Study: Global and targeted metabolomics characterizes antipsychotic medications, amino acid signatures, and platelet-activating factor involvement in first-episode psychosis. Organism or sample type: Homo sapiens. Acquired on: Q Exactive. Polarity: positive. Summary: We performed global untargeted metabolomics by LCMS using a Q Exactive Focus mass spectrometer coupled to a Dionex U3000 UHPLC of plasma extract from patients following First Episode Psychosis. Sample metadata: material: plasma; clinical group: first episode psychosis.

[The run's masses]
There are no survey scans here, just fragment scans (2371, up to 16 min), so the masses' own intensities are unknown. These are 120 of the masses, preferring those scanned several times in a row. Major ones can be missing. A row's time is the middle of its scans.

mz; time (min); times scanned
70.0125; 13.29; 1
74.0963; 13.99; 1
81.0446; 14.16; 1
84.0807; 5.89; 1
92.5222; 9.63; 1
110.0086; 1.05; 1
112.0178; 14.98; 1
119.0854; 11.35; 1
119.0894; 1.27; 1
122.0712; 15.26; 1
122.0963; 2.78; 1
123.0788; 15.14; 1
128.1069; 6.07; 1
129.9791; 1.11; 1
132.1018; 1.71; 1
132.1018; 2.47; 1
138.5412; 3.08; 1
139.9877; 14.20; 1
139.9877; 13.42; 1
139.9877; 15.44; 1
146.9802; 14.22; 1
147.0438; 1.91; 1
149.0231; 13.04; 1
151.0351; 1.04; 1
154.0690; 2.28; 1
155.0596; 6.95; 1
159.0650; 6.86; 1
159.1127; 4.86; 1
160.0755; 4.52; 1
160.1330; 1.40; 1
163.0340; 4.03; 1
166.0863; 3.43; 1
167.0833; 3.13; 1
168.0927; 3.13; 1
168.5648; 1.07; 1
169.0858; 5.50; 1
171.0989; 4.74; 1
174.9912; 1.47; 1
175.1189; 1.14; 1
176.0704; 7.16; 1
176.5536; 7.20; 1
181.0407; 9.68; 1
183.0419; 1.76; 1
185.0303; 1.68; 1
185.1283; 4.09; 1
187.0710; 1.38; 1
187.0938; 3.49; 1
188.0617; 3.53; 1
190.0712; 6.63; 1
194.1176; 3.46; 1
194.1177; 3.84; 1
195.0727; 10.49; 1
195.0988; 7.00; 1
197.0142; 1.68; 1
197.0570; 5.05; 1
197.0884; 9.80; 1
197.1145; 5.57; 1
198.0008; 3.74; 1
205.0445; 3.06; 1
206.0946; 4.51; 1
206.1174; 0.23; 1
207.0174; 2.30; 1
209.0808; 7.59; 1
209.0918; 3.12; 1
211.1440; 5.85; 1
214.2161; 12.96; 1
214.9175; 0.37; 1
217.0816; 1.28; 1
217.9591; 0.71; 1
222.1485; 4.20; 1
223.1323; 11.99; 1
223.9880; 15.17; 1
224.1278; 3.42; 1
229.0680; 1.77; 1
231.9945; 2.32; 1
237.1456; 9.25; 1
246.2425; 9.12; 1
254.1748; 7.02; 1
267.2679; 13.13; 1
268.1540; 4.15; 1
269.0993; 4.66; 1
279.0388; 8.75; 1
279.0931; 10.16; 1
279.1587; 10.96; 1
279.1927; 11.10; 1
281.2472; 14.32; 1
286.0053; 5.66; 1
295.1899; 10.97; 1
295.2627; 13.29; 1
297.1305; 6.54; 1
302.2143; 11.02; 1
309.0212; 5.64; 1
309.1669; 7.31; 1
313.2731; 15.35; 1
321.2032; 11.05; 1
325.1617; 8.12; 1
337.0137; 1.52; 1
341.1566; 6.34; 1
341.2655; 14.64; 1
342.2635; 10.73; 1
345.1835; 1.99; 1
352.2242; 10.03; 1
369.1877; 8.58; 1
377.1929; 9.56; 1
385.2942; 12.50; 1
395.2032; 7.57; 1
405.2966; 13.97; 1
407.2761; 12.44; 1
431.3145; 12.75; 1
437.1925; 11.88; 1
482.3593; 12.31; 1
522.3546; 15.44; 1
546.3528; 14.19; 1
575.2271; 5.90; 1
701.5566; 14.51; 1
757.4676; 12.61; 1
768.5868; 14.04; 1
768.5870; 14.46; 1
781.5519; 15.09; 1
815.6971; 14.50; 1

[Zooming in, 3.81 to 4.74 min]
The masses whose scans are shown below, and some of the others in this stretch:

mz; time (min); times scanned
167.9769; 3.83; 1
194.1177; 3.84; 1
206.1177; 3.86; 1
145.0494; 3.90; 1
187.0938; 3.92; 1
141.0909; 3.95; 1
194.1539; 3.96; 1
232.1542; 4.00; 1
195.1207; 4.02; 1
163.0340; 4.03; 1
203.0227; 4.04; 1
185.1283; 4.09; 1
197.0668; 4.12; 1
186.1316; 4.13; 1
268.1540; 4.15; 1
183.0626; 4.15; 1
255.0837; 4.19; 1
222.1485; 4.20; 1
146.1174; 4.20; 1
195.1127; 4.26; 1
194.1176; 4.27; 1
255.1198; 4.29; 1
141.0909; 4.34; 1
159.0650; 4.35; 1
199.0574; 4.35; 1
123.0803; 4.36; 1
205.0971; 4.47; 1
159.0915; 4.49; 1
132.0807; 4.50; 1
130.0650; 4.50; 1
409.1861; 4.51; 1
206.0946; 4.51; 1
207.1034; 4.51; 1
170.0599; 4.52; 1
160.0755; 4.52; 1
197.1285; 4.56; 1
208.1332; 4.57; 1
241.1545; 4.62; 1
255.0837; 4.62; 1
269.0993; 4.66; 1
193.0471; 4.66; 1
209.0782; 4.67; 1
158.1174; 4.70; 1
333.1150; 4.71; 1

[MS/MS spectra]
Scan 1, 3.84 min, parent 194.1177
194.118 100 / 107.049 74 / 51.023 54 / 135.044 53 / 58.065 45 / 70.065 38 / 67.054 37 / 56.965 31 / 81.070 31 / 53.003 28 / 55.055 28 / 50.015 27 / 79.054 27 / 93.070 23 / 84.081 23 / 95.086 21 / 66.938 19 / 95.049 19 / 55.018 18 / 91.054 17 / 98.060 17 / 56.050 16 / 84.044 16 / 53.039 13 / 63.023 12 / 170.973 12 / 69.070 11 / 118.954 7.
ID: Ion formula C11H16NO2+; adduct and structure open.
Peaks: 194.118: C11H16NO2+ precursor; 135.044: C8H7O2+ loss of C3H9N; 107.049: C7H7O+ loss of C4H9NO; 98.060: C5H8NO+ loss of C6H8O; 95.086: C7H11+ loss of C4H5NO2; 95.049: C6H7O+ loss of C5H9NO; 93.070: C7H9+; 91.054: C7H7+; 84.081: C5H10N+; 84.044: C4H6NO+; 81.070: C6H9+; 79.054: C6H7+; 70.065: C4H8N+; 69.070: C5H9+; 67.054: C5H7+; 63.023: C5H3+; 58.065: C3H8N+; 56.050: C3H6N+; 55.055: C4H7+; 55.018: C3H3O+; 53.039: C4H5+; 53.003: C3HO+; 51.023: C4H3+; 50.015: C4H2+•
Possible structures for C11H15NO2 [M+H]+ (probability): 3,4-Methylenedioxy-N-methylamphetamine (MDMA), CNC(C)Cc1ccc2c(c1)OCO2: 12%; not listed: 88%

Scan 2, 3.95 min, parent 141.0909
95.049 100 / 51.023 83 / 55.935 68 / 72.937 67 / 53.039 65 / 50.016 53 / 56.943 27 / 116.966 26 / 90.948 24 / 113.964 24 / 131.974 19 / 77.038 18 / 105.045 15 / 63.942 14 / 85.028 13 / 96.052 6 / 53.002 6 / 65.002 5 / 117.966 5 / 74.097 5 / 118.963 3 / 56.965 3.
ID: Ion formula C8H13O2+; adduct and structure open.
Peaks: 95.049: C6H7O+ loss of C2H6O; 85.028: C4H5O2+ loss of C4H8; 77.038: C6H5+; 65.002: C4HO+; 53.039: C4H5+ loss of C4H8O2; 53.002: C3HO+ loss of C5H12O; 51.023: C4H3+ loss of C4H10O2; 50.016: C4H2+•

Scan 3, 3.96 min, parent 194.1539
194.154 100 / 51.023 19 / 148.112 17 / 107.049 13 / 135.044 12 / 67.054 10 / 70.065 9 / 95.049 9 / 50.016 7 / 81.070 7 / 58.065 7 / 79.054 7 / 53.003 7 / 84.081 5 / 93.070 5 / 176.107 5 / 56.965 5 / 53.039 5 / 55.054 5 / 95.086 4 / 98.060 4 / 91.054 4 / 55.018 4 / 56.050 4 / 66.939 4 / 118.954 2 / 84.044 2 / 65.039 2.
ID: Best ion formula, uncertain: C12H20NO+.
Peaks: 194.154: C12H20NO+ precursor; 148.112: C10H14N+ loss of C2H6O; 107.049: C7H7O+ loss of C5H13N; 98.060: C5H8NO+ loss of C7H12; 95.086: C7H11+ loss of C5H9NO; 95.049: C6H7O+ loss of C6H13N; 93.070: C7H9+; 91.054: C7H7+; 84.081: C5H10N+; 84.044: C4H6NO+; 81.070: C6H9+; 79.054: C6H7+; 70.065: C4H8N+; 67.054: C5H7+; 65.039: C5H5+; 58.065: C3H8N+; 56.050: C3H6N+; 55.054: C4H7+; 55.018: C3H3O+; 53.039: C4H5+; 53.003: C3HO+; 51.023: C4H3+; 50.016: C4H2+•

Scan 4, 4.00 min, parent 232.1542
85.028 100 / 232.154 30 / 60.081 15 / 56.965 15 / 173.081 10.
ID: [M+H]+ of CAR 4:0, C11H21NO4 (rule-based lipid annotation). Branching and the place of the chain on the backbone are not determined.
Peaks: 232.154: C11H22NO4+ precursor; 173.081: C8H13O4+ loss of C3H9N; 85.028: C4H5O2+; 60.081: C3H10N+

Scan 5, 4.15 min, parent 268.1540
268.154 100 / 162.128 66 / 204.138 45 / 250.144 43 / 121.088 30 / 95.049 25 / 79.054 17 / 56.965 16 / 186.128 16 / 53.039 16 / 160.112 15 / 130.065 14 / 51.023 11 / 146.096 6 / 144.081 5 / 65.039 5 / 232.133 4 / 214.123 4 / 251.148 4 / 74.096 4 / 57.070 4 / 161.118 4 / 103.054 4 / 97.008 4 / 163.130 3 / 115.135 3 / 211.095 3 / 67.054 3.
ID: Ion formula C14H22NO4+; adduct and structure open.
Peaks: 268.154: C14H22NO4+ precursor; 250.144: C14H20NO3+ loss of H2O; 232.133: C14H18NO2+ loss of 2 H2O; 214.123: C14H16NO+ loss of 3 H2O; 204.138: C13H18NO+ loss of CH2O2 + H2O; 186.128: C13H16N+; 162.128: C11H16N+; 160.112: C11H14N+; 146.096: C10H12N+; 144.081: C10H10N+; 130.065: C9H8N+; 121.088: C8H11N+•; 103.054: C8H7+; 95.049: C6H7O+; 79.054: C6H7+; 74.096: C4H12N+; 67.054: C5H7+; 65.039: C5H5+; 57.070: C4H9+; 53.039: C4H5+; 51.023: C4H3+

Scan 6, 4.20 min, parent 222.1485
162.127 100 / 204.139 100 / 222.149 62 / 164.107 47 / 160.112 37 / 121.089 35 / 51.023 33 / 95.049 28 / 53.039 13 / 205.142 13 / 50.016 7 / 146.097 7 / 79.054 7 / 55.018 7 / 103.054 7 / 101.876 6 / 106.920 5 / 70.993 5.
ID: Ion formula C13H20NO2+; adduct and structure open.
Peaks: 222.149: C13H20NO2+ precursor; 204.139: C13H18NO+ loss of H2O; 164.107: C10H14NO+ loss of C3H6O; 162.127: C11H16N+ loss of C2H4O2; 160.112: C11H14N+ loss of C2H6O2; 146.097: C10H12N+ loss of C3H8O2; 121.089: C8H11N+•; 103.054: C8H7+; 95.049: C6H7O+; 79.054: C6H7+; 55.018: C3H3O+; 53.039: C4H5+; 51.023: C4H3+

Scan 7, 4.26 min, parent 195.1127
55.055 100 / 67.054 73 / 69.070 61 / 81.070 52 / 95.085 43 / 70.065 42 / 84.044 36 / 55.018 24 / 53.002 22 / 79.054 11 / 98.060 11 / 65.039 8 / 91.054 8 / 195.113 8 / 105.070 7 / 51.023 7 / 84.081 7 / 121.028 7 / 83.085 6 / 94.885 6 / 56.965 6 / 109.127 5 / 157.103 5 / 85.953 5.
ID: Ion formula C10H15N2O2+; adduct and structure open.
Peaks: 195.113: C10H15N2O2+ precursor; 121.028: C7H5O2+ loss of C3H10N2; 105.070: C8H9+ loss of C2H6N2O2; 98.060: C5H8NO+ loss of C5H7NO; 95.085: C7H11+; 91.054: C7H7+; 84.081: C5H10N+; 84.044: C4H6NO+; 83.085: C6H11+; 81.070: C6H9+; 79.054: C6H7+; 70.065: C4H8N+; 69.070: C5H9+; 67.054: C5H7+; 65.039: C5H5+; 55.055: C4H7+; 55.018: C3H3O+; 53.002: C3HO+; 51.023: C4H3+
Possible structures for C10H14N2O2 [M+H]+ (probability): 1,8-diisocyanatooct-1-ene, O=C=NC=CCCCCCCN=C=O: 7%; 1,3-bis(isocyanatomethyl)cyclohexane, O=C=NCC1CCCC(CN=C=O)C1: 5%; not listed: 88%

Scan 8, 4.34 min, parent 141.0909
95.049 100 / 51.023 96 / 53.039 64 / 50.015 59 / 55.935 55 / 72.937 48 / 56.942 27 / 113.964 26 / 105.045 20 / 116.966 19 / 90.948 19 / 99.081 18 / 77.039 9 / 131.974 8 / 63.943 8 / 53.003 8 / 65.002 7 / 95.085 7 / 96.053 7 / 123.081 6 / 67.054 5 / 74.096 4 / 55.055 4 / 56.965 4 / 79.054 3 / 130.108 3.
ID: Ion formula C8H13O2+; adduct and structure open.
Peaks: 123.081: C8H11O+ loss of H2O; 99.081: C6H11O+ loss of C2H2O; 95.085: C7H11+ loss of CH2O2; 95.049: C6H7O+ loss of C2H6O; 77.039: C6H5+; 67.054: C5H7+ loss of C3H6O2; 65.002: C4HO+; 53.039: C4H5+ loss of C4H8O2; 53.003: C3HO+ loss of C5H12O; 51.023: C4H3+ loss of C4H10O2; 50.015: C4H2+•

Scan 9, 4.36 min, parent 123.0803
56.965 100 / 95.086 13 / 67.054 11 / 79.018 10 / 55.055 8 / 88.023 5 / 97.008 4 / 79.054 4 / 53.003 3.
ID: Ion formula C8H11O+; adduct and structure open. Much of the strong signal is not assigned to this ion.

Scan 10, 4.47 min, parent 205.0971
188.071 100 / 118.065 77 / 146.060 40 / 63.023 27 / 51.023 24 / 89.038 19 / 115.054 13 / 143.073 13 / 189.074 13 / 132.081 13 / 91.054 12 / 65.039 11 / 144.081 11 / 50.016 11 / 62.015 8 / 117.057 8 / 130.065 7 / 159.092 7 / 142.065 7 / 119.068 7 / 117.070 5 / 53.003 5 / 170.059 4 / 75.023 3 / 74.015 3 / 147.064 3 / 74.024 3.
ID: C11H12N2O2, [M+H]+: Tryptophan or an isomer (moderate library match). c1cccc2[nH]cc(CC(N)C(=O)O)c12. Belongs to Organoheterocyclic compounds / Indoles and derivatives.
Peaks: 188.071: C11H10NO2+ loss of NH3; 170.059: C11H8NO+ loss of H2O + NH3; 159.092: C10H11N2+ loss of CH2O2; 146.060: C9H8NO+ loss of C2H5NO; 144.081: C10H10N+ loss of CH3NO2; 143.073: C10H9N+•; 142.065: C10H8N+ loss of CH5NO2; 132.081: C9H10N+ loss of C2H3NO2; 130.065: C9H8N+ loss of C2H5NO2; 118.065: C8H8N+ loss of C3H5NO2; 115.054: C9H7+ loss of C2H6N2O2; 91.054: C7H7+

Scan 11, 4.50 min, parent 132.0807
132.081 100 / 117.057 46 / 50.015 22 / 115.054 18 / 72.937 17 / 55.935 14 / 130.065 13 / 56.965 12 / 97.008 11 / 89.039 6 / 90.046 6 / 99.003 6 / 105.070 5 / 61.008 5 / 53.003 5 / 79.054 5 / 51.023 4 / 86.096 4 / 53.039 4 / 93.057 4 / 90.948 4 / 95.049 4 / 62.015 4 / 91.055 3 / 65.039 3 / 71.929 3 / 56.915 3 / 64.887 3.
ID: Ion formula C9H10N+; adduct and structure open.
Peaks: 132.081: C9H10N+ precursor; 117.057: C8H7N+•; 115.054: C9H7+ loss of NH3; 105.070: C8H9+ loss of HCN; 91.055: C7H7+ loss of C2H3N; 90.046: C7H6+•; 89.039: C7H5+ loss of C2H5N; 79.054: C6H7+ loss of C3H3N; 65.039: C5H5+ loss of C4H5N; 53.039: C4H5+ loss of C5H5N; 51.023: C4H3+ loss of C5H7N; 50.015: C4H2+•

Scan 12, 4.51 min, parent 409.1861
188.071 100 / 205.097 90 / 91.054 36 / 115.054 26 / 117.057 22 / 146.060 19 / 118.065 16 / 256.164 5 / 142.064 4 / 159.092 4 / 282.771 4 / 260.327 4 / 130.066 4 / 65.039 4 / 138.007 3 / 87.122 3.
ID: Elutes with scan 10, and together they fit one molecule, C11H12N2O2, as [M+H]+ there and [2M+H]+ here. The ion is then C22H25N4O4+.
Peaks: 205.097: C11H13N2O2+; 188.071: C11H10NO2+; 159.092: C10H11N2+; 146.060: C9H8NO+; 142.064: C10H8N+; 118.065: C8H8N+; 117.057: C8H7N+•; 115.054: C9H7+; 91.054: C7H7+

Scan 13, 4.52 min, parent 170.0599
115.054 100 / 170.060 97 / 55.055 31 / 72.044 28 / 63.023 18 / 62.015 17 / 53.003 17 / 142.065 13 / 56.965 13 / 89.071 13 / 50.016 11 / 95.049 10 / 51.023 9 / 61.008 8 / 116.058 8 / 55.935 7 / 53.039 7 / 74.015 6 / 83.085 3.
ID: Ion formula C11H8NO+; adduct and structure open.
Peaks: 170.060: C11H8NO+ precursor; 142.065: C10H8N+ loss of CO; 115.054: C9H7+ loss of C2HNO; 63.023: C5H3+; 53.003: C3HO+; 51.023: C4H3+; 50.016: C4H2+•

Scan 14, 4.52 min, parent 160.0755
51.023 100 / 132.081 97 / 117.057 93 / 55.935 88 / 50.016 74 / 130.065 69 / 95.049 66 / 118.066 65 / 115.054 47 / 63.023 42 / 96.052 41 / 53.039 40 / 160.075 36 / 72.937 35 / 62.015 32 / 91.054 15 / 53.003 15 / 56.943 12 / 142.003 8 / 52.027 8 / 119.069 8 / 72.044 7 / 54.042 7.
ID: Ion formula C10H10NO+; adduct and structure open.
Peaks: 160.075: C10H10NO+ precursor; 132.081: C9H10N+ loss of CO; 130.065: C9H8N+ loss of CH2O; 118.066: C8H8N+ loss of C2H2O; 117.057: C8H7N+•; 115.054: C9H7+ loss of CH3NO; 95.049: C6H7O+ loss of C4H3N; 91.054: C7H7+ loss of C3H3NO; 72.044: C3H6NO+ loss of C7H4; 63.023: C5H3+ loss of C5H7NO; 53.039: C4H5+; 53.003: C3HO+; 51.023: C4H3+; 50.016: C4H2+•

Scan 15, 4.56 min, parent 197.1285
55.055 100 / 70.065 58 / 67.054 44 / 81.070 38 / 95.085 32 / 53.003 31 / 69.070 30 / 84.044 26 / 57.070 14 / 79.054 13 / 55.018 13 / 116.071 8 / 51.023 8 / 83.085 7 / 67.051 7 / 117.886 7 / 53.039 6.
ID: Ion formula C10H17N2O2+; adduct and structure open.
Peaks: 116.071: C5H10NO2+ loss of C5H7N; 95.085: C7H11+; 84.044: C4H6NO+; 83.085: C6H11+; 81.070: C6H9+; 79.054: C6H7+; 70.065: C4H8N+; 69.070: C5H9+; 67.054: C5H7+; 57.070: C4H9+; 55.055: C4H7+; 55.018: C3H3O+; 53.039: C4H5+; 53.003: C3HO+; 51.023: C4H3+

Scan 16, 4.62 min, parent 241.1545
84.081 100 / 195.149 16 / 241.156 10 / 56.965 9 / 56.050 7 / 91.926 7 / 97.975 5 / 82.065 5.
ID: Ion C12H21N2O3+, likely [M+H]+ of C12H20N2O3; structure open. Likely class: Carboxylic acids and derivatives.
Peaks: 241.156: C12H21N2O3+ precursor; 195.149: C11H19N2O+ loss of CH2O2; 84.081: C5H10N+; 82.065: C5H8N+; 56.050: C3H6N+
Possible structures for C12H20N2O3 [M+H]+ (probability): O=C(O)C1CCC(NC(=O)C2CCCCN2)C1: 16%; O=C(NC1(C(=O)O)CCCC1)C1CCCCN1: 12%; 1-(piperidine-2-carbonyl)piperidine-2-carboxylic acid, O=C(O)C1CCCCN1C(=O)C1CCCCN1: 6%; not listed: 66%

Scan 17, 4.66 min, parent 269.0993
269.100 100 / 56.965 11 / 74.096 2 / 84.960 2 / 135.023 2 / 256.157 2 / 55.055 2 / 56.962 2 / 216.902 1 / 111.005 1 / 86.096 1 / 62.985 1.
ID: Small ions: 86.096 C5H12N+, 74.096 C4H12N+, 55.055 C4H7+. Formula: undetermined. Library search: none.

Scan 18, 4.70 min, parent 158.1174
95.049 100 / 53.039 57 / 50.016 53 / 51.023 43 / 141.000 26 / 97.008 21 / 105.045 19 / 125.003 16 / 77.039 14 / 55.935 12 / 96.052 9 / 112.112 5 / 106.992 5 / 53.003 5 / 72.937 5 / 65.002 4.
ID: Ion formula C8H16NO2+; adduct and structure open.
Peaks: 112.112: C7H14N+ loss of CH2O2; 95.049: C6H7O+; 77.039: C6H5+; 53.039: C4H5+; 53.003: C3HO+; 51.023: C4H3+; 50.016: C4H2+•

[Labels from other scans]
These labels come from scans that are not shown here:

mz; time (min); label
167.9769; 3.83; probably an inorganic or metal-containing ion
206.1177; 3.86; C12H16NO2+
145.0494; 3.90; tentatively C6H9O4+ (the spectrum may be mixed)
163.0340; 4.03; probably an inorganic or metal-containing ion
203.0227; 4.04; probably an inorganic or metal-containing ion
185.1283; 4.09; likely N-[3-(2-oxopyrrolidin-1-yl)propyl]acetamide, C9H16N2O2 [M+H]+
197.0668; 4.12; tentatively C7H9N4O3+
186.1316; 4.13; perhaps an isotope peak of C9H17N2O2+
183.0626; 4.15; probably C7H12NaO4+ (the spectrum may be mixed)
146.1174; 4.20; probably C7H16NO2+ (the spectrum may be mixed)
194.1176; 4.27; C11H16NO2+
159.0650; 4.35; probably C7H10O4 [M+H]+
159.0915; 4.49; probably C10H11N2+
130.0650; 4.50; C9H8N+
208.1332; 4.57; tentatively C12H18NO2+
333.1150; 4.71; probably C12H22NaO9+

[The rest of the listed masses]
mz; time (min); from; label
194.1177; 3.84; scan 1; C11H16NO2+
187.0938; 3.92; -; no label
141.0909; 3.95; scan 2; C8H13O2+
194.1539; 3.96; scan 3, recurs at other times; tentatively C12H20NO+ (perhaps background, or a peak's tail)
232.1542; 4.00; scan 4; CAR 4:0, C11H21NO4 [M+H]+
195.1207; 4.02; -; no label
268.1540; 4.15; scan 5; C14H22NO4+
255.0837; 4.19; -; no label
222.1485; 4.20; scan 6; C13H20NO2+
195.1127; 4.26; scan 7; C10H15N2O2+
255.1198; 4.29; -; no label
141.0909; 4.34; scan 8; C8H13O2+
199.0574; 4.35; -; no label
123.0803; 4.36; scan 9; probably C8H11O+ (the spectrum may be mixed)
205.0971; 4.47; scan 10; tentatively Tryptophan or an isomer, C11H12N2O2 [M+H]+
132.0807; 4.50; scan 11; C9H10N+
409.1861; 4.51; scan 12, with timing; probably [2M+H]+ of the molecule that gives 205.0971 (tentatively Tryptophan or an isomer)
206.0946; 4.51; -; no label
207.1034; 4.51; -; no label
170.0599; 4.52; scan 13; C11H8NO+
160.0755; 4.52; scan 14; C10H10NO+
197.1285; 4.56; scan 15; C10H17N2O2+
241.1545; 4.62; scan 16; probably C12H20N2O3 [M+H]+
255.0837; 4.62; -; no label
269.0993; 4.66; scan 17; no label
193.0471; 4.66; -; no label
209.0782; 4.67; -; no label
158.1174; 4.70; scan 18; C8H16NO2+

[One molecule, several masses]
- At 4.47 min, 2 masses probably come from one molecule, tentatively Tryptophan or an isomer (C11H12N2O2): 205.0971 [M+H]+ and 409.1861 [2M+H]+.